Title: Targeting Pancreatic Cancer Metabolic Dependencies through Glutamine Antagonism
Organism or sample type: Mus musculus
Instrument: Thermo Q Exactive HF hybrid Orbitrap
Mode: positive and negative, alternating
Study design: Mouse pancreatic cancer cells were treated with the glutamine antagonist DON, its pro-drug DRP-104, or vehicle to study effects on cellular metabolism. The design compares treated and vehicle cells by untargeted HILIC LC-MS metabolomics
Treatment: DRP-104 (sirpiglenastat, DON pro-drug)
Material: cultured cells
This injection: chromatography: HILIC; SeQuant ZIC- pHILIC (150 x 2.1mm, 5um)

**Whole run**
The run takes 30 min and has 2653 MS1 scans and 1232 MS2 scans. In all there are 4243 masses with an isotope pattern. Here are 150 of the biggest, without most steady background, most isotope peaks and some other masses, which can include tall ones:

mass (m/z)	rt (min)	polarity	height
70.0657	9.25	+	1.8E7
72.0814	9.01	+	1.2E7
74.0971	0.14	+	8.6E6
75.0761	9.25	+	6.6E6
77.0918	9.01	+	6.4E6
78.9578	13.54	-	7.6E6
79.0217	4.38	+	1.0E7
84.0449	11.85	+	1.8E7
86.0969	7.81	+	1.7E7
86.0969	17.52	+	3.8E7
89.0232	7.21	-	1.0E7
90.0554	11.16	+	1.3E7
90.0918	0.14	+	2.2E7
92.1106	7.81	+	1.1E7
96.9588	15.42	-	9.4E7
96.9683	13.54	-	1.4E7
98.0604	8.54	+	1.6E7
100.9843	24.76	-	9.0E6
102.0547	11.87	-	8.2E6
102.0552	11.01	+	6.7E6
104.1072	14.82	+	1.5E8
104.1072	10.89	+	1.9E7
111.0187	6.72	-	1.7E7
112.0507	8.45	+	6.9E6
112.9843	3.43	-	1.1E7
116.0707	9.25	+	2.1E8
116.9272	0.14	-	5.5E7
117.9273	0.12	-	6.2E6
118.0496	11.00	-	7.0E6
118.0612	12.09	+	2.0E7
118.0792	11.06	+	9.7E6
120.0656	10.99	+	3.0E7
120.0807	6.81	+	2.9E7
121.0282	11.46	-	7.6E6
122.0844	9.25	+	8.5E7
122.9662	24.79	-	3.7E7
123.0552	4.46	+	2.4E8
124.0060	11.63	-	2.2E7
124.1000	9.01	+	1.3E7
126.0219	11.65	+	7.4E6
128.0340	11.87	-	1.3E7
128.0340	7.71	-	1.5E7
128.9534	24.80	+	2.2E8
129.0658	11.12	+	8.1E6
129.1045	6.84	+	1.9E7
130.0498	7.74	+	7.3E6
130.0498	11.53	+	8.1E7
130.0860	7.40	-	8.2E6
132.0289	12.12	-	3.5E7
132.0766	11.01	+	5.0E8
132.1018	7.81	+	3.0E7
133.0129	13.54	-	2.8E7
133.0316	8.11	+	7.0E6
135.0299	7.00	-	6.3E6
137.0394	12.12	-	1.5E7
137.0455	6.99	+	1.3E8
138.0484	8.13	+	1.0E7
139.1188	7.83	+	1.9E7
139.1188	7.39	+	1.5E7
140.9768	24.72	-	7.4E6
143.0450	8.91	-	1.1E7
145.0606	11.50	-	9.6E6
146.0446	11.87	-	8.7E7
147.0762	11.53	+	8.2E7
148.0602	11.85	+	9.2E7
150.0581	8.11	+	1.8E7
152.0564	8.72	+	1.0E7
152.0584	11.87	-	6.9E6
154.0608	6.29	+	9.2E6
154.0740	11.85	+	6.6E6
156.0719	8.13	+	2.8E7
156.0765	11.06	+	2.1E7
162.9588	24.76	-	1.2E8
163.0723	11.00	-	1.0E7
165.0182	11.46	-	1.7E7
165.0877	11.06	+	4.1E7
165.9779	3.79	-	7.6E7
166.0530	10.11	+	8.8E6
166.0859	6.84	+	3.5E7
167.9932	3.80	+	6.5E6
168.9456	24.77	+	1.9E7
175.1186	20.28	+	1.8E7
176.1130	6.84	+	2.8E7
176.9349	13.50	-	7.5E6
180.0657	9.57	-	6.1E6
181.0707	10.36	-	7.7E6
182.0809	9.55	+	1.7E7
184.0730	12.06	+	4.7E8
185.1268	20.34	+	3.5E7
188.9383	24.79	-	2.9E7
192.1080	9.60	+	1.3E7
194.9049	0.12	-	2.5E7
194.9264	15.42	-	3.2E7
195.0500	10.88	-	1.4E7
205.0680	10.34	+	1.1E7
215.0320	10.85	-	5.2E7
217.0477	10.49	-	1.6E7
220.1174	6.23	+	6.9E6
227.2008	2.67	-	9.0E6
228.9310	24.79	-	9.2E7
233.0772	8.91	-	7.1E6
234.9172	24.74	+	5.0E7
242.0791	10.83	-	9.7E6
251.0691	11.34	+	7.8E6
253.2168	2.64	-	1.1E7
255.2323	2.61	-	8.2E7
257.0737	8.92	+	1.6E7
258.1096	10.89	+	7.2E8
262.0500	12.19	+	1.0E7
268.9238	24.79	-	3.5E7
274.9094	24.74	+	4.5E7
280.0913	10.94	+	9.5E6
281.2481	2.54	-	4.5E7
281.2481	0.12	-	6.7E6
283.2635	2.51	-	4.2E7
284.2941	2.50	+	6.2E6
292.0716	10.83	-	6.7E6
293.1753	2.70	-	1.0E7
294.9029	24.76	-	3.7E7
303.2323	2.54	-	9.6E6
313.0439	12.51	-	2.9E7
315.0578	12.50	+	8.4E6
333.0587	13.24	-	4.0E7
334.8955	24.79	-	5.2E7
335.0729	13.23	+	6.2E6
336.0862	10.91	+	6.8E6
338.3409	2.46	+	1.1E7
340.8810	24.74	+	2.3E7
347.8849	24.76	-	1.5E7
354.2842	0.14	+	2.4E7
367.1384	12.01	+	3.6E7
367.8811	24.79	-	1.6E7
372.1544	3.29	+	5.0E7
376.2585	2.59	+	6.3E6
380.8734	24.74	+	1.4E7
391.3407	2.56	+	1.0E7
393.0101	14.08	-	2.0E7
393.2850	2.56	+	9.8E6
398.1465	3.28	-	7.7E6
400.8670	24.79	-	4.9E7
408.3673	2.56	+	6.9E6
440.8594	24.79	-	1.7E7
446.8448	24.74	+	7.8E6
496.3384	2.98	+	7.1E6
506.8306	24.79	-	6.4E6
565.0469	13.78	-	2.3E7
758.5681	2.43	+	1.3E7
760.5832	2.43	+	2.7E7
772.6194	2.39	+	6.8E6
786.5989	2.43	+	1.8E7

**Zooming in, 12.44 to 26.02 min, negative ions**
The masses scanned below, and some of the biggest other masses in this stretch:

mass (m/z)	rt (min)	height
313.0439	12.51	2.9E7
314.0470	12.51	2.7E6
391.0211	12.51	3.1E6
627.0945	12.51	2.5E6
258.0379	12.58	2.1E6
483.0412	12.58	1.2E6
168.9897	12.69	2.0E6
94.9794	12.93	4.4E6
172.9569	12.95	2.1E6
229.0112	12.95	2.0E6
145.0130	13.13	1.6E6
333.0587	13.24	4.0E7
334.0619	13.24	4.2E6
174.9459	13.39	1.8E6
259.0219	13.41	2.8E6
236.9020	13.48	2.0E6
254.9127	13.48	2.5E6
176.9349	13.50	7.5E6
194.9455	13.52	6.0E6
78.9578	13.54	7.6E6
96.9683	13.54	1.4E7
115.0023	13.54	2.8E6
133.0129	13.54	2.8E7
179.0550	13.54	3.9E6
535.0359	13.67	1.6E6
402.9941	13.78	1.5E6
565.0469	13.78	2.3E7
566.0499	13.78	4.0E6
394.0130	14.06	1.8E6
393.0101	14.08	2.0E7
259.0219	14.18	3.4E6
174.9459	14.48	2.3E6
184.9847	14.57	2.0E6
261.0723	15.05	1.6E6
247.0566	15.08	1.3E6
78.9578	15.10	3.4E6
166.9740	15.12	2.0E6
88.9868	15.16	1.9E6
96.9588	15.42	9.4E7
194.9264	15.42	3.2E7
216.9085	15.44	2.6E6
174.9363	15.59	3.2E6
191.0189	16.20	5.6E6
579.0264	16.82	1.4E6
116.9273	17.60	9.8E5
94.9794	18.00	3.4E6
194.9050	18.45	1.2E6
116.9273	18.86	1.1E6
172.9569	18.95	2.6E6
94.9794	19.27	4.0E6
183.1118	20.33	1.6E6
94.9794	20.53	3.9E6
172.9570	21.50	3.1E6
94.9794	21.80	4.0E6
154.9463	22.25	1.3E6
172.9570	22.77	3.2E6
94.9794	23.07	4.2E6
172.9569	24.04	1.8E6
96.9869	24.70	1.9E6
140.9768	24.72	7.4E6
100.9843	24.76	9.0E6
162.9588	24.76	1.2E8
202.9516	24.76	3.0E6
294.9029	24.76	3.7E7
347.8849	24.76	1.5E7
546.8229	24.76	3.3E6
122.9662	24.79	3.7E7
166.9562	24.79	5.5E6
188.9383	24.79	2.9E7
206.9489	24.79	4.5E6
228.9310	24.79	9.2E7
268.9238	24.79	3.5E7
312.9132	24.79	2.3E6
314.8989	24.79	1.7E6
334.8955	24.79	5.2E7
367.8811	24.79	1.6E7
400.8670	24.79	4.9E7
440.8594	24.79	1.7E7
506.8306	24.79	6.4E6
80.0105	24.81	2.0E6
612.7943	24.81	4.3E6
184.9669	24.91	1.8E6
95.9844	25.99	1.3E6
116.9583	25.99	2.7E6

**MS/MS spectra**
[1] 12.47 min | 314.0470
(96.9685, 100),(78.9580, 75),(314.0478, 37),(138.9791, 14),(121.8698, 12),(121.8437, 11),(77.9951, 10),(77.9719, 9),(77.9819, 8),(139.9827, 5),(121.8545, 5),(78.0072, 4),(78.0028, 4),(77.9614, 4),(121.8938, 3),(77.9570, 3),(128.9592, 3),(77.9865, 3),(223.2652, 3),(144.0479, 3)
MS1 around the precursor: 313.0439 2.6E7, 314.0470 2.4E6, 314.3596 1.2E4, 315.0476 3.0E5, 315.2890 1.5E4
Likely inorganic or metal-containing ion.

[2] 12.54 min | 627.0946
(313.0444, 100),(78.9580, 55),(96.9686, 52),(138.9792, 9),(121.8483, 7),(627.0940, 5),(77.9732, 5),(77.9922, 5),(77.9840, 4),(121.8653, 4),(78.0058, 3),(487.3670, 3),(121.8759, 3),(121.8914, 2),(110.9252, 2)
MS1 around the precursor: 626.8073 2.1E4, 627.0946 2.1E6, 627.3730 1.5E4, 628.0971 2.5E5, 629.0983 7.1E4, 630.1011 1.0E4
Composition C16H29N4O18P2-; not identified further. This ion alone may not settle the call.

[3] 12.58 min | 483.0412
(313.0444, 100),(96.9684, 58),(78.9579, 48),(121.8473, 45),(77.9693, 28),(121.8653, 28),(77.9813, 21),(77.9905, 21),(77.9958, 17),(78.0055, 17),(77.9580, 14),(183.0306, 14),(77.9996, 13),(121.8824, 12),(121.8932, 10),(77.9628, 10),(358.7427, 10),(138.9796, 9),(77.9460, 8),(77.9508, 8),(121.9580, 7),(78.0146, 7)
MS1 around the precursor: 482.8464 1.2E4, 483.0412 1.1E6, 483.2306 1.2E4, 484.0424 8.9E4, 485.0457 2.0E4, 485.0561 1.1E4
Likely inorganic or metal-containing ion.

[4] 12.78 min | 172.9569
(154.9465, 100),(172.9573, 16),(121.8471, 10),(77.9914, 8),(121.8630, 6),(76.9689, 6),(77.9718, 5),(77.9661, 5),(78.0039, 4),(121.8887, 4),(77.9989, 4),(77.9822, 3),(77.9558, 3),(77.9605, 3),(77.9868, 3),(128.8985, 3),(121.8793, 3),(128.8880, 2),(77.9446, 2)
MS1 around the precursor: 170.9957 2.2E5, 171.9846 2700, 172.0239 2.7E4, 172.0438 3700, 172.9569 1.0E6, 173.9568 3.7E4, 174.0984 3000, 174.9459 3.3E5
Likely inorganic or metal-containing ion. A better scan would help confirm this.

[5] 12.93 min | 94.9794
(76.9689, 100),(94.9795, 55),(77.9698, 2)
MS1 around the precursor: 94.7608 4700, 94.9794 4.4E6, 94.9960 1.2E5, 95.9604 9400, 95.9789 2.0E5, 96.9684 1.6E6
Likely inorganic or metal-containing ion. A better scan would help confirm this.

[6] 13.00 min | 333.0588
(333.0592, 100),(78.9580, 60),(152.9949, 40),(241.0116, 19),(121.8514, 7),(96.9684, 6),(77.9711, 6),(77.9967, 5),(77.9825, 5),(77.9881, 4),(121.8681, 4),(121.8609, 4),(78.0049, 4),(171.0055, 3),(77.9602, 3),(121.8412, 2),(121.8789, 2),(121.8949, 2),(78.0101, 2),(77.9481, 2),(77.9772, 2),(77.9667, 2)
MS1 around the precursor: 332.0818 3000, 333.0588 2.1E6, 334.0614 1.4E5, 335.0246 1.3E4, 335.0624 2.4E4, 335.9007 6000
Composition C9H18O11P-; not identified further. A better scan would help confirm this.

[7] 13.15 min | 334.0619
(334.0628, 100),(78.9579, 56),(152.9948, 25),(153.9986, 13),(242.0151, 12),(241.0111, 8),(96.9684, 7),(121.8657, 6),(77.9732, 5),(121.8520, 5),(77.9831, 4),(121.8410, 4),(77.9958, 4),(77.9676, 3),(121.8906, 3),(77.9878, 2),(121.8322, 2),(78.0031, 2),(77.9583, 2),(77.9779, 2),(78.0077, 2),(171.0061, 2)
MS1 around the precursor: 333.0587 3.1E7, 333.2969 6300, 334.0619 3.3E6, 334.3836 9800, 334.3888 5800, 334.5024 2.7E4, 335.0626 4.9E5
Reads as magnesium adduct ion (MgC17H14N2O2S-).

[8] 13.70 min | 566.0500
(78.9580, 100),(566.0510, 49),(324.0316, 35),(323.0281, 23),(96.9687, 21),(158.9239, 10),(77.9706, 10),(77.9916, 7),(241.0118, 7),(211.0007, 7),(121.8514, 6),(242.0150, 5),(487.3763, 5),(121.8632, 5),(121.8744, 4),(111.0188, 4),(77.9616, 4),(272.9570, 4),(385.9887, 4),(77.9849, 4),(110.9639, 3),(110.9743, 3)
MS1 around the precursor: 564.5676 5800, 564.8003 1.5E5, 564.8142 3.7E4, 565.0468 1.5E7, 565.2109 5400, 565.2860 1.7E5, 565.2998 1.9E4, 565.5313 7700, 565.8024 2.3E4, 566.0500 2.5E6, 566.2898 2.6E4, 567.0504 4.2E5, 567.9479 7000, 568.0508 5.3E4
Composition C15H23N2O17P2-; not identified further. The selected precursor is its M+1 isotope peak.

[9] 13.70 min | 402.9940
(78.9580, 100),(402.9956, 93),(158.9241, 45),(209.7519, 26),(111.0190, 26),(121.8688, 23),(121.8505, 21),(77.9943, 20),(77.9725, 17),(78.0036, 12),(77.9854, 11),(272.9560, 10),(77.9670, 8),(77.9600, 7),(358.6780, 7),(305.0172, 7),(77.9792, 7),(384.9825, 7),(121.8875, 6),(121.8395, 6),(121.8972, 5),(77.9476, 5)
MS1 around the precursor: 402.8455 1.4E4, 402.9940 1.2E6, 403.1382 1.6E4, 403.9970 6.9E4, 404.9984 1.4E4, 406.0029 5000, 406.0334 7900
Composition C9H13N2O12P2-; not identified further.

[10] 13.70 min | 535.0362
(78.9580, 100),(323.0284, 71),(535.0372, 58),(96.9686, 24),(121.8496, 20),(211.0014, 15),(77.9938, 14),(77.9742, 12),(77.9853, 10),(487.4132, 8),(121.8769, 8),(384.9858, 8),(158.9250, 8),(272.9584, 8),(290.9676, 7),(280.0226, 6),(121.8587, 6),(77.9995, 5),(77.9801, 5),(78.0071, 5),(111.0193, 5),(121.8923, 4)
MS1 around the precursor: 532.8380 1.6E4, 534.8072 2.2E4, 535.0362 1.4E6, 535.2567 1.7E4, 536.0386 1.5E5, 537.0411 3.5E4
Composition C14H21N2O16P2-; not identified further. A better scan would help confirm this.

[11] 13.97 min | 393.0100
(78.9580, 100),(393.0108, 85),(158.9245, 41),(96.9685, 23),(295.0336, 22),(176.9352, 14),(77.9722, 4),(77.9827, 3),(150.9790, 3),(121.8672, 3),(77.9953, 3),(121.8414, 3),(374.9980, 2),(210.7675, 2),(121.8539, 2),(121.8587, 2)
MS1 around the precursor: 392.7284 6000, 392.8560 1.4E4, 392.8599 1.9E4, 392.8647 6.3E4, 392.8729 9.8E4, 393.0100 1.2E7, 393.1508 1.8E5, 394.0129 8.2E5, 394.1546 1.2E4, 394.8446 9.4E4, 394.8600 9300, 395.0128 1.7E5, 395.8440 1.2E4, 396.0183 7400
Likely inorganic or metal-containing ion.

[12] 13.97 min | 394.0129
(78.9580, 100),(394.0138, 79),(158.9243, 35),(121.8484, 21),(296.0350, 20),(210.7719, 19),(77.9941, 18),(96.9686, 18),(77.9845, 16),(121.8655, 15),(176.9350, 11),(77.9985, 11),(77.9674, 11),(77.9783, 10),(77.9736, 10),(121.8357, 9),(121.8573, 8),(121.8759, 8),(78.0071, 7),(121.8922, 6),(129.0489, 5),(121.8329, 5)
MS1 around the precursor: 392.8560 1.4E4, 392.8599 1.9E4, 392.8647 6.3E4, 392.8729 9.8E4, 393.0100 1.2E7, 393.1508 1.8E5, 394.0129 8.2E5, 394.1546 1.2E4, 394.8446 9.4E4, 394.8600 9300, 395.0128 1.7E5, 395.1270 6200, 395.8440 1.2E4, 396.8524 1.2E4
Likely inorganic or metal-containing ion.

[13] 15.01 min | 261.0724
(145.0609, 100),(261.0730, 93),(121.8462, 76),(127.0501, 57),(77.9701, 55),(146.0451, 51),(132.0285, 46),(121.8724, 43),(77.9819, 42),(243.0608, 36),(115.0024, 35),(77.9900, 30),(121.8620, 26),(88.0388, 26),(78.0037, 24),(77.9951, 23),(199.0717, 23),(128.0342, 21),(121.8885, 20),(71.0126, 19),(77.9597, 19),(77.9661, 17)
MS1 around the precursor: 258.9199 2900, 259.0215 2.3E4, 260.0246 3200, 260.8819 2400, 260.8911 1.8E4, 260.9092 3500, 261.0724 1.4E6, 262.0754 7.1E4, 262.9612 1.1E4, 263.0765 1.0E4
Best ion formula, uncertain: C9H13N2O7-. A better scan would help confirm this.

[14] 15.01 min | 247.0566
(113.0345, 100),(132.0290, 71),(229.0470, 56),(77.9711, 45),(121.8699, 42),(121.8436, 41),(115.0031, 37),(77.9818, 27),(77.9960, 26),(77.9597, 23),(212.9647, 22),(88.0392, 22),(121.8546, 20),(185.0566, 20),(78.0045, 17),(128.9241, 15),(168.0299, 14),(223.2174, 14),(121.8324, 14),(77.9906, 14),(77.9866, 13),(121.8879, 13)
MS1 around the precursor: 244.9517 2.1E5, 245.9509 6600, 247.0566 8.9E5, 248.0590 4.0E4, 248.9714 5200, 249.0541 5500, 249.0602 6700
Composition C8H11N2O7-; not identified further.

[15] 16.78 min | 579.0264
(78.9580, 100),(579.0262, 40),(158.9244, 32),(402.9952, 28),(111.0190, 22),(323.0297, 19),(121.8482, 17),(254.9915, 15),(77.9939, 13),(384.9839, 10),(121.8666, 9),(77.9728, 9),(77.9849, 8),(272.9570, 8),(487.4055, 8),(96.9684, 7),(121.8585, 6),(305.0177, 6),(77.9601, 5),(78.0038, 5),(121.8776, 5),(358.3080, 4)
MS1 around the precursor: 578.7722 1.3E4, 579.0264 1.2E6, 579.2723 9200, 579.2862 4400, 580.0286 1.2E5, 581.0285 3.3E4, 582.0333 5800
Composition C15H21N2O18P2-; not identified further. A better scan would help confirm this.

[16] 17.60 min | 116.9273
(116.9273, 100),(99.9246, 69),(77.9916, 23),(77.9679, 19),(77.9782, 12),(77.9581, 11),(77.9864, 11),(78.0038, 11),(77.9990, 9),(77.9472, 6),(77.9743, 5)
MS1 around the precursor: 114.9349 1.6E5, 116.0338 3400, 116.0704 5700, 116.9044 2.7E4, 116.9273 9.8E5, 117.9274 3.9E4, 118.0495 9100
Likely inorganic or metal-containing ion.

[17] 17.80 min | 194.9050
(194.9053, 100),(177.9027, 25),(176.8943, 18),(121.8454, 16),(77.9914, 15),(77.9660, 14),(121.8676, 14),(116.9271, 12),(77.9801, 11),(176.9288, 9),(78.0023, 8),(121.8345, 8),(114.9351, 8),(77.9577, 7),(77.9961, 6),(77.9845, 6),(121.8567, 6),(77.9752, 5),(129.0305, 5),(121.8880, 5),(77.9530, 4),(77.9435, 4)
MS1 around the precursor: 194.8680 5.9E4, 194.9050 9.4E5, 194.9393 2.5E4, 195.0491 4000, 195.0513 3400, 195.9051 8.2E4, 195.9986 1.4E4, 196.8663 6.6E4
Likely inorganic or metal-containing ion. A better scan would help confirm this.

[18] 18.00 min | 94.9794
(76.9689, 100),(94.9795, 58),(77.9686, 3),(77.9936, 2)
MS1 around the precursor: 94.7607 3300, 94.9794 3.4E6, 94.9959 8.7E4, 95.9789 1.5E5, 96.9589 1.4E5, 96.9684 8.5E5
Likely inorganic or metal-containing ion.

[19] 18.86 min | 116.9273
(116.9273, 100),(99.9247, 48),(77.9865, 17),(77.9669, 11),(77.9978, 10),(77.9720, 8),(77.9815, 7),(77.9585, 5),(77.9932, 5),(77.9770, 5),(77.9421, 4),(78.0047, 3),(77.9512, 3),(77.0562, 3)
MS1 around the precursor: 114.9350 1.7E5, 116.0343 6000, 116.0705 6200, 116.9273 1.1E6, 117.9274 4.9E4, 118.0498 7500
Likely inorganic or metal-containing ion.

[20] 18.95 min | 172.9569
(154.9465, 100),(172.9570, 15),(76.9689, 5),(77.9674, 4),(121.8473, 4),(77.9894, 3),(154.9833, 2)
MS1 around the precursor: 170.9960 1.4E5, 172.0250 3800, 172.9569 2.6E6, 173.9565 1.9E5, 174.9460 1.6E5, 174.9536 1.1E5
Likely inorganic or metal-containing ion. A better scan would help confirm this.

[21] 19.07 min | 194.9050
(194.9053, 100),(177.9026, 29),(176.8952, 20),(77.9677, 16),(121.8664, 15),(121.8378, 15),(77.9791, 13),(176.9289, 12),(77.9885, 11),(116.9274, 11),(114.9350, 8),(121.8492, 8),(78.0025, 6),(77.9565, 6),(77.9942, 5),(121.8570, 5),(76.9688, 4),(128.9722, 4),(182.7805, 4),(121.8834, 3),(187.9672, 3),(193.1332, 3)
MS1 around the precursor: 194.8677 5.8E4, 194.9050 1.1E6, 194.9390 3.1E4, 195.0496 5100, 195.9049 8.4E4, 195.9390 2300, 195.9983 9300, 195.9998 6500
Likely inorganic or metal-containing ion.

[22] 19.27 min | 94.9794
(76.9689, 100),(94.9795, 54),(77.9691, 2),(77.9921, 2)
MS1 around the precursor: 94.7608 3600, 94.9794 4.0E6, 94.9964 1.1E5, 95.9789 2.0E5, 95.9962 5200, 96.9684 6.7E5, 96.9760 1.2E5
Likely inorganic or metal-containing ion.

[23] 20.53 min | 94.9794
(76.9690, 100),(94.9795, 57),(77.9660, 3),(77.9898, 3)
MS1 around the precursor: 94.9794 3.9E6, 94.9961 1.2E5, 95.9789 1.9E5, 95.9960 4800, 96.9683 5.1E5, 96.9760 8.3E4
Likely inorganic or metal-containing ion.

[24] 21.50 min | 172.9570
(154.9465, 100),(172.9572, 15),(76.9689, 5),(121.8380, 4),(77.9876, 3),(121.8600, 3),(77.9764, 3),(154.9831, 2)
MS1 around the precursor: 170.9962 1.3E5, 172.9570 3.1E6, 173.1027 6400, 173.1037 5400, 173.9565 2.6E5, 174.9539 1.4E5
Likely inorganic or metal-containing ion. A better scan would help confirm this.

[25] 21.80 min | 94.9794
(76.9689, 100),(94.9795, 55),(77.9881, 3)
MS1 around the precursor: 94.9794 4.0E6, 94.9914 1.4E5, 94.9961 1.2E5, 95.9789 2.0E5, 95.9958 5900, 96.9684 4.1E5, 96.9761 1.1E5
Likely inorganic or metal-containing ion. A better scan would help confirm this.

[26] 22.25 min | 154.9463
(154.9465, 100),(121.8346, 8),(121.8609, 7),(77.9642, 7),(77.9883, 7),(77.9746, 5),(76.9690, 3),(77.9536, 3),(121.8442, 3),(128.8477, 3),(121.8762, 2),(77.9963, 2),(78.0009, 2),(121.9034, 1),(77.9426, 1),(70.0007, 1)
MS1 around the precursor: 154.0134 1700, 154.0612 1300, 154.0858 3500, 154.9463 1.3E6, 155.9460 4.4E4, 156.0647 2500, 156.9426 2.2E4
Likely inorganic or metal-containing ion.

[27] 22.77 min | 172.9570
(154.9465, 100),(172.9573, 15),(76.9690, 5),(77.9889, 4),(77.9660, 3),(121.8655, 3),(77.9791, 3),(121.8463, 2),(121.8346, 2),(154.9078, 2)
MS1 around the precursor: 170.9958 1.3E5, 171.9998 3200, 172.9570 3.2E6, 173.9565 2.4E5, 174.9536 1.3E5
Likely inorganic or metal-containing ion. A better scan would help confirm this.

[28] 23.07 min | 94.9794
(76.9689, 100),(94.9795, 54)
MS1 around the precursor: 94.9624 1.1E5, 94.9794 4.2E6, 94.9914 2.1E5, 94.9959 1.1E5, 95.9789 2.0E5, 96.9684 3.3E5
Likely inorganic or metal-containing ion.

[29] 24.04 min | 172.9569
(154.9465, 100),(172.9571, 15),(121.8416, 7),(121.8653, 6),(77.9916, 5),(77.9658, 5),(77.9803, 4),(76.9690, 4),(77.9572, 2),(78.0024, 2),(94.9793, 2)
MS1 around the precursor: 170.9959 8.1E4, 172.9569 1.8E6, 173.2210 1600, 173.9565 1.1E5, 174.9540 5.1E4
Likely inorganic or metal-containing ion. A better scan would help confirm this.

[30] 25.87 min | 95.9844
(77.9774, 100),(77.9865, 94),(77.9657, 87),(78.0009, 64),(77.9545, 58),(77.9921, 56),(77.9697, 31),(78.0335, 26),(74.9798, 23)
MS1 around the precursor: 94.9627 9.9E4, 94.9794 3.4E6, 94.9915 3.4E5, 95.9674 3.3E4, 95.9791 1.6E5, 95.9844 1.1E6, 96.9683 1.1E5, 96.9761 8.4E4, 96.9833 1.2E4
Likely inorganic or metal-containing ion.

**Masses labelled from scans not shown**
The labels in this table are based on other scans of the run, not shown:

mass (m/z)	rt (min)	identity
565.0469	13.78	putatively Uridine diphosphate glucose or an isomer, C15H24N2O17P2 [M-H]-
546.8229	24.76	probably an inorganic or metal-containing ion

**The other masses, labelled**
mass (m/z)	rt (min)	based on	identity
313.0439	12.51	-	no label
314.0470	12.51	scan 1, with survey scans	probably an isotope peak of 313.0439
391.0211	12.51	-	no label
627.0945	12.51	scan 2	probably C16H29N4O18P2-
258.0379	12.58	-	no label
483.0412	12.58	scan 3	probably an inorganic or metal-containing ion
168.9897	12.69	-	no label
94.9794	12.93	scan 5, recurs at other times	probably an inorganic or metal-containing ion (perhaps background, or a peak's tail)
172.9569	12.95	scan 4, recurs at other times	probably an inorganic or metal-containing ion (perhaps background, or a peak's tail)
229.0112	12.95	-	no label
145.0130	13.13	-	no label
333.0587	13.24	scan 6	probably C9H18O11P-
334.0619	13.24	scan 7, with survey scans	probably an isotope peak of 333.0587
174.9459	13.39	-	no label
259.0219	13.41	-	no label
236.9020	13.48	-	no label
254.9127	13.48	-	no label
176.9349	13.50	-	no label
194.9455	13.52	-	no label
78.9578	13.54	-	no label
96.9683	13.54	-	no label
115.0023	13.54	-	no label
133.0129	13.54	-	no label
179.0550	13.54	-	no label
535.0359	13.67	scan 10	probably C14H21N2O16P2-
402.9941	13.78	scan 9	probably C9H13N2O12P2-
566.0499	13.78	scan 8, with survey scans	probably an isotope peak of 565.0469
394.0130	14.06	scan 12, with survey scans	probably an isotope peak of 393.0101
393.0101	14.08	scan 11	probably an inorganic or metal-containing ion
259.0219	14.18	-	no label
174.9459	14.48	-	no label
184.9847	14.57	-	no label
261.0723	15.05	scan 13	tentatively C9H13N2O7-
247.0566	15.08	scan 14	probably C8H11N2O7-
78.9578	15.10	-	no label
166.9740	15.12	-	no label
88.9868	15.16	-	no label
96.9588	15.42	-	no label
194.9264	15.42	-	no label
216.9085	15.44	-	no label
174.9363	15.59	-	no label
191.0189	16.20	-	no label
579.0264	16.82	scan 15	probably C15H21N2O18P2-
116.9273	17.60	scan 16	probably an inorganic or metal-containing ion
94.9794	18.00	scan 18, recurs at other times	probably an inorganic or metal-containing ion (perhaps background, or a peak's tail)
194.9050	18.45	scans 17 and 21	probably an inorganic or metal-containing ion
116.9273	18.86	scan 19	probably an inorganic or metal-containing ion
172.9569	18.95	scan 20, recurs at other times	probably an inorganic or metal-containing ion (perhaps background, or a peak's tail)
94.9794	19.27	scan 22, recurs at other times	probably an inorganic or metal-containing ion (perhaps background, or a peak's tail)
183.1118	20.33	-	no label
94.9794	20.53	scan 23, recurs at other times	probably an inorganic or metal-containing ion (perhaps background, or a peak's tail)
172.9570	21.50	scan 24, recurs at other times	probably an inorganic or metal-containing ion (perhaps background, or a peak's tail)
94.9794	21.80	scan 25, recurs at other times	probably an inorganic or metal-containing ion (perhaps background, or a peak's tail)
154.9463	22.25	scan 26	probably an inorganic or metal-containing ion
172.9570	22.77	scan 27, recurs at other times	probably an inorganic or metal-containing ion (perhaps background, or a peak's tail)
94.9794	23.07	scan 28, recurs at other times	probably an inorganic or metal-containing ion (perhaps background, or a peak's tail)
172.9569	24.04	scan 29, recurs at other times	probably an inorganic or metal-containing ion (perhaps background, or a peak's tail)
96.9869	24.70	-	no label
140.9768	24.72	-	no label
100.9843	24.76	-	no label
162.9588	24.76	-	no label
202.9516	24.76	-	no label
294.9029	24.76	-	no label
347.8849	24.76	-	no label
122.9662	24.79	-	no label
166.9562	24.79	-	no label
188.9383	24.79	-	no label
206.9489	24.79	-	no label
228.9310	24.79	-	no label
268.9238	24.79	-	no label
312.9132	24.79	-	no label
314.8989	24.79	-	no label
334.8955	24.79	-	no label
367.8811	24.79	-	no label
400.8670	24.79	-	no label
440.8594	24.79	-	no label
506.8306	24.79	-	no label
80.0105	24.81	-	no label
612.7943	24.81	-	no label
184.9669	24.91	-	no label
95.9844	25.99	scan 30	probably an inorganic or metal-containing ion
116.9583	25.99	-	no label